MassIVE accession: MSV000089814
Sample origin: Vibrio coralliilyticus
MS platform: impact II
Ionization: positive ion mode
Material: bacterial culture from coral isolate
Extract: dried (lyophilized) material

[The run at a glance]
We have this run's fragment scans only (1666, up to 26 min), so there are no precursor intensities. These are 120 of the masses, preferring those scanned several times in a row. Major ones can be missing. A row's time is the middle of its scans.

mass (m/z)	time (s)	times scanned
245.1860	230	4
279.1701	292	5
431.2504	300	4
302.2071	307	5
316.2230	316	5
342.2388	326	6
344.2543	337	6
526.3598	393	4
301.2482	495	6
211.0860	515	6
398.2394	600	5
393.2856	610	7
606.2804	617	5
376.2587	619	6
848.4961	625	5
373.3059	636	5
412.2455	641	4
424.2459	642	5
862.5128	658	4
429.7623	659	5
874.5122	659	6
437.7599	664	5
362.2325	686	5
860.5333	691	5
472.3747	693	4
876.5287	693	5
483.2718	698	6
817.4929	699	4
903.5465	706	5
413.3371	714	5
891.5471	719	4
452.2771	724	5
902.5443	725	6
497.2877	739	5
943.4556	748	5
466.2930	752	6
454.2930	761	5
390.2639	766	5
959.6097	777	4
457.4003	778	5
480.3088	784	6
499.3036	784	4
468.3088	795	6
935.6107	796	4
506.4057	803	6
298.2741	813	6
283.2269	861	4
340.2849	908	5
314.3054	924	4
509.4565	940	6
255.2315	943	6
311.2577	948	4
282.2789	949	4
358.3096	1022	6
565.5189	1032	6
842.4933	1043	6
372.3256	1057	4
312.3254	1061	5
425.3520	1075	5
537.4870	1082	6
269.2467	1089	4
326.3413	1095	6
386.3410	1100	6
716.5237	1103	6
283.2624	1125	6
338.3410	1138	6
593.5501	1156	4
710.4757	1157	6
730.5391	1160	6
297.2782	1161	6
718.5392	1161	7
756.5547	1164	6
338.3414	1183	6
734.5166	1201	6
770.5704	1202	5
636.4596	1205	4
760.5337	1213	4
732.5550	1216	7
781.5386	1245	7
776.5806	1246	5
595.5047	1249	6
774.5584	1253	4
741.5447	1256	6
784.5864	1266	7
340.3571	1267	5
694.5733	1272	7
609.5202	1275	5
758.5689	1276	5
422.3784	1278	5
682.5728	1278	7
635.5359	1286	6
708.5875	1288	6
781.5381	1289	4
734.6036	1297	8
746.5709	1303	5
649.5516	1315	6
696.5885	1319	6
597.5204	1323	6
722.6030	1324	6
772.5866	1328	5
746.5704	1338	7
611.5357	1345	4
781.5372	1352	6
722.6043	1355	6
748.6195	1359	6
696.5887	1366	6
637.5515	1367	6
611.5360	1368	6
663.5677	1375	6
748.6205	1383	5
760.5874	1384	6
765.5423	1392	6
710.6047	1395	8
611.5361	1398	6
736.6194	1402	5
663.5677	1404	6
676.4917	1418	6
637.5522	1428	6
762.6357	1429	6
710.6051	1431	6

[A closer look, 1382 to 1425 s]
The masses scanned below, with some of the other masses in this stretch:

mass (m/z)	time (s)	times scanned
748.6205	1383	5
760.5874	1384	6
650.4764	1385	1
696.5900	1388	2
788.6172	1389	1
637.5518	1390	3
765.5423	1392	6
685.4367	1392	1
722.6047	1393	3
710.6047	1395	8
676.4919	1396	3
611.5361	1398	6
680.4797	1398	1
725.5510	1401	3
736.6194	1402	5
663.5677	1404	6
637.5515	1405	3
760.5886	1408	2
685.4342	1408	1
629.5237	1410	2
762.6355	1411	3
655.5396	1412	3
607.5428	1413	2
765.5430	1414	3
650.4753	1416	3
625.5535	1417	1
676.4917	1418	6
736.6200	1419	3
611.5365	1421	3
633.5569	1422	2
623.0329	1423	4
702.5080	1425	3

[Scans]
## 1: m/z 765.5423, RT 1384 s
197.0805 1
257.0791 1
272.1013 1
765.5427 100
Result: Best ion formula, uncertain: C49H74NaO5+. This ion alone may not settle the call.
Peak assignments: m/z 197.0805 C10H13O4+; m/z 257.0791 C15H13O4+; m/z 272.1013 C14H17NaO4+•; m/z 765.5427 C49H74NaO5+ (precursor)

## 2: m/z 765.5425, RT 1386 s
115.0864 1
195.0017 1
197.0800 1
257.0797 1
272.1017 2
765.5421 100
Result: Best ion formula, uncertain: C49H74NaO5+. This ion alone may not settle the call.
Peak assignments: m/z 197.0800 C10H13O4+; m/z 257.0797 C15H13O4+; m/z 272.1017 C14H17NaO4+•; m/z 765.5421 C49H74NaO5+ (precursor)

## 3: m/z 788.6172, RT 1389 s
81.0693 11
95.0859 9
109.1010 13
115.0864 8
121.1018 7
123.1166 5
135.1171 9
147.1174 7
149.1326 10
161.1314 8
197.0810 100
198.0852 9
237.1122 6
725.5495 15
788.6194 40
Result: Fragments with one fitting formula: 161.1314 C12H17+, 149.1326 C11H17+, 135.1171 C10H15+, 123.1166 C9H15+, 115.0864 C5H11N2O+, 109.1010 C8H13+, 95.0859 C7H11+, 81.0693 C6H9+.

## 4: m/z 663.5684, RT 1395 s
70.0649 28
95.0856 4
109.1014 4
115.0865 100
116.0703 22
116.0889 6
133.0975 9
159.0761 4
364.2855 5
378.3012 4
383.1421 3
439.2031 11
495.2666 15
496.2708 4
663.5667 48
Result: Ion C40H75N2O5+, likely [M+H]+ of C40H74N2O5; structure open.
Peak assignments: m/z 70.0649 C4H8N+; m/z 115.0865 C5H11N2O+; m/z 116.0703 C5H10NO2+; m/z 133.0975 C5H13N2O2+; m/z 663.5667 C40H75N2O5+ (precursor)
Ranked candidates for C40H74N2O5 [M+H]+: CCCCCCCC=CCCCCCCCC(=O)OC(C=CCCCCCCCC)CCCCCCC(=O)NC(CCCN)C(=O)O: 8%; CCCCCC=CCC=CCCCCCCCC(=O)OC(CCCCCCCC)CCCCCCCC(=O)NC(CCCN)C(=O)O: 4%; CCCCCC=CCC=CCCCCCCCCCCCC(=O)OC(CCCCCC)CCCCCC(=O)NC(CCCN)C(=O)O: 3%; not listed: 85%

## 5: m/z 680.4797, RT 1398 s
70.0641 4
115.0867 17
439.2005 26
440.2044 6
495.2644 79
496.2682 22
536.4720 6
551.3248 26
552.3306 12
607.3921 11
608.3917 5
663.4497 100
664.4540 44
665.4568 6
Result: [M+NH4]+ of C42H63O4P, probably Tris(2,4-di-tert-butylphenyl)phosphate, CC(C)(C)c1ccc(OP(=O)(Oc2ccc(C(C)(C)C)cc2C(C)(C)C)Oc2ccc(C(C)(C)C)cc2C(C)(C)C)c(C(C)(C)C)c1.
Peak assignments: m/z 439.2005 C26H32O4P+; m/z 495.2644 C30H40O4P+; m/z 551.3248 C34H48O4P+; m/z 663.4497 C42H64O4P+ (loss of NH3)
Ranked candidates for C42H63O4P [M+NH4]+: Tris(2,4-di-tert-butylphenyl)phosphate, CC(C)(C)c1ccc(OP(=O)(Oc2ccc(C(C)(C)C)cc2C(C)(C)C)Oc2ccc(C(C)(C)C)cc2C(C)(C)C)c(C(C)(C)C)c1: 78%; not listed: 22%

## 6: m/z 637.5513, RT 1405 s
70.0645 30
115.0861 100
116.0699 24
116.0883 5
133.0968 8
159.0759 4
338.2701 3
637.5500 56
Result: Ion C38H73N2O5+, likely [M+H]+ of C38H72N2O5; structure open. Class: Carboxylic acids and derivatives.
Peak assignments: m/z 70.0645 C4H8N+; m/z 115.0861 C5H11N2O+; m/z 116.0699 C5H10NO2+; m/z 133.0968 C5H13N2O2+; m/z 637.5500 C38H73N2O5+ (precursor)
Ranked candidates for C38H72N2O5 [M+H]+: CCCCCCCCC=CCCCCCCCC(=O)OC(CCCCCCC)CCCCCCC(=O)NC(CCCN)C(=O)O: 12%; CCCCCCC=CCCCCCCCC(=O)OC(CCCCCCCC)CCCCCCCC(=O)NC(CCCN)C(=O)O: 4%; CCCCCCCCC=CCCCCCCCC(=O)OC(CCCCCCCCCCCC)CC(=O)NC(CCCN)C(=O)O (in silico): 4%; CCCCCCCCC=CCCCCCCCCCC(=O)OC(CCCCCC)CCCCCC(=O)NC(CCCN)C(=O)O: 3%; not listed: 77%

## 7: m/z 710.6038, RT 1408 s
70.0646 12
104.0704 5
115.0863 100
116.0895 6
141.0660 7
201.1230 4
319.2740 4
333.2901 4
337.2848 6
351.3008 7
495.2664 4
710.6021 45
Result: Ion C41H80N3O6+, likely [M+H]+ of C41H79N3O6; structure open.
Peak assignments: m/z 70.0646 C4H8N+; m/z 104.0704 C4H10NO2+; m/z 115.0863 C5H11N2O+; m/z 141.0660 C6H9N2O2+; m/z 337.2848 C20H37N2O2+; m/z 351.3008 C21H39N2O2+; m/z 710.6021 C41H80N3O6+ (precursor)
Ranked candidates for C41H79N3O6 [M+H]+: CCCCCCCCCCCCCCCC(=O)OC(CCCCCCCCCCCCC)CC(=O)NC(CCCN)C(=O)NCCCC(=O)O (in silico): 11%; not listed: 89%

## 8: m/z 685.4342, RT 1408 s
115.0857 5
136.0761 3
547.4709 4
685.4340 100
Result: Best ion formula, uncertain: C42H63NaO4P+. This ion alone may not settle the call.

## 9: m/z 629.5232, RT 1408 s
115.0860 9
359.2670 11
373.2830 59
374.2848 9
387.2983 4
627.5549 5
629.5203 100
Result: Fragments with one fitting formula: 115.0860 C5H11N2O+. Formula candidates: C39H69N2O4+, score 0.19.

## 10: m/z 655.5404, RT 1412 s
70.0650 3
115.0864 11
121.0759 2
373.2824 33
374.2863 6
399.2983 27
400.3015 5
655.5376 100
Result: Best ion formula, uncertain: C39H72N2NaO4+.
Peak assignments: m/z 70.0650 C4H8N+; m/z 115.0864 C5H11N2O+; m/z 121.0759 C7H9N2+; m/z 399.2983 C23H40N2NaO2+; m/z 655.5376 C39H72N2NaO4+ (precursor)

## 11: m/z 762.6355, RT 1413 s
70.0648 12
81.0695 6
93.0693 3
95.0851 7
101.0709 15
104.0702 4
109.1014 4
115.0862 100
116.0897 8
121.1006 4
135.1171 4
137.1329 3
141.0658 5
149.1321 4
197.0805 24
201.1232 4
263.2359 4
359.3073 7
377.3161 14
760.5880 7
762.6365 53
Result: Fragments with one fitting formula: 115.0862 C5H11N2O+, 101.0709 C4H9N2O+, 95.0851 C7H11+, 81.0695 C6H9+, 70.0648 C4H8N+.

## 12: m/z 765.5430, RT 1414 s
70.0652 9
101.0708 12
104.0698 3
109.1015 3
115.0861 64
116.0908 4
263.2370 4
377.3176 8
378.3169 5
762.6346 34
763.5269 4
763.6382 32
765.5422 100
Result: Fragments with one fitting formula: 115.0861 C5H11N2O+, 101.0708 C4H9N2O+, 70.0652 C4H8N+.

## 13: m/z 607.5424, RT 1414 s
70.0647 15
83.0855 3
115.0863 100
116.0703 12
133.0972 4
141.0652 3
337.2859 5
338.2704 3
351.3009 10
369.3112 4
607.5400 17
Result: Best ion formula, uncertain: C37H71N2O4+. This ion alone may not settle the call.
Peak assignments: m/z 70.0647 C4H8N+; m/z 115.0863 C5H11N2O+; m/z 116.0703 C5H10NO2+; m/z 133.0972 C5H13N2O2+; m/z 351.3009 C21H39N2O2+; m/z 369.3112 C21H41N2O3+; m/z 607.5400 C37H71N2O4+ (precursor)

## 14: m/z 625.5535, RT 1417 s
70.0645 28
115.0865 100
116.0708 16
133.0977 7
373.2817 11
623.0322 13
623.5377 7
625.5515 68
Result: Ion C37H73N2O5+, likely [M+H]+ of C37H72N2O5; structure open. Class: Carboxylic acids and derivatives.
Peak assignments: m/z 70.0645 C4H8N+; m/z 115.0865 C5H11N2O+; m/z 116.0708 C5H10NO2+; m/z 625.5515 C37H73N2O5+ (precursor)
Ranked candidates for C37H72N2O5 [M+H]+: CCCCCCCCCCCCCCCC(=O)OC(CCCCCCCCCCCCC)CC(=O)NC(CCCN)C(=O)O: 20%; CCCCCCCCCCCCCCCC(=O)OC(CCCCCCCC)CCCCCCC(=O)NC(CCCN)C(=O)O: 5%; not listed: 75%

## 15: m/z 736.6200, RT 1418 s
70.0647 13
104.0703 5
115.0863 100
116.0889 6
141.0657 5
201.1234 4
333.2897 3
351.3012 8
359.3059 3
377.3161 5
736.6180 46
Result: Fragments with one fitting formula: 141.0657 C6H9N2O2+, 115.0863 C5H11N2O+, 70.0647 C4H8N+.

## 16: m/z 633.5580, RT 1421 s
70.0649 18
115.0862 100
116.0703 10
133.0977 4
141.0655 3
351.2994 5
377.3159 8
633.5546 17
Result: Fragments with one fitting formula: 116.0703 C5H10NO2+, 115.0862 C5H11N2O+, 70.0649 C4H8N+. Formula candidates: C39H73N2O4+, score 0.16.

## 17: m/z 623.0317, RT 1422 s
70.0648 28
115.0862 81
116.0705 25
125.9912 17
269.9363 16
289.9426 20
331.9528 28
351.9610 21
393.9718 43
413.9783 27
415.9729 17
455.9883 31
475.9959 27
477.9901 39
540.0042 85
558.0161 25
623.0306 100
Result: Fragments with one fitting formula: 116.0705 C5H10NO2+, 115.0862 C5H11N2O+, 70.0648 C4H8N+.

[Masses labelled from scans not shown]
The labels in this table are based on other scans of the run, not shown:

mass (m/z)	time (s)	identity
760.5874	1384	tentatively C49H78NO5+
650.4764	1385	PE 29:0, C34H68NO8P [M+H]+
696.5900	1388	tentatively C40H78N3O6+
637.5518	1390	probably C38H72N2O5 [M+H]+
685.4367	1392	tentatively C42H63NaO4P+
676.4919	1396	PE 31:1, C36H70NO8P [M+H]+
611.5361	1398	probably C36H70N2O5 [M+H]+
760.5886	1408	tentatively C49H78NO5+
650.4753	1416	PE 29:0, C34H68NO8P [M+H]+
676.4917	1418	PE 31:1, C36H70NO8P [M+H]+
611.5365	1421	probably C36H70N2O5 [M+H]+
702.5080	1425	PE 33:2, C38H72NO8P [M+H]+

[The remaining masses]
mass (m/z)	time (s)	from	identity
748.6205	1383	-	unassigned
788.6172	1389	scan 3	unassigned
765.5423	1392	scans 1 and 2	tentatively C49H74NaO5+
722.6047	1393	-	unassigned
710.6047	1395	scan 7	probably C41H79N3O6 [M+H]+
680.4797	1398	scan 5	likely Tris(2,4-di-tert-butylphenyl)phosphate, C42H63O4P [M+NH4]+, usually a lab contaminant
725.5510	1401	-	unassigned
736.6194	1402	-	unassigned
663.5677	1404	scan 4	probably C40H74N2O5 [M+H]+
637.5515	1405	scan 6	probably C38H72N2O5 [M+H]+
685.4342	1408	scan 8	tentatively C42H63NaO4P+
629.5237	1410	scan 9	unassigned
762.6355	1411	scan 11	unassigned
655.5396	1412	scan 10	tentatively C39H72N2NaO4+
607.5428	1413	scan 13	tentatively C37H71N2O4+
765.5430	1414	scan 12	unassigned
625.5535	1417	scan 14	probably C37H72N2O5 [M+H]+
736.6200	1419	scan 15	unassigned
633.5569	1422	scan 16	unassigned
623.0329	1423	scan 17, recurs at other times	unassigned (perhaps background, or a peak's tail)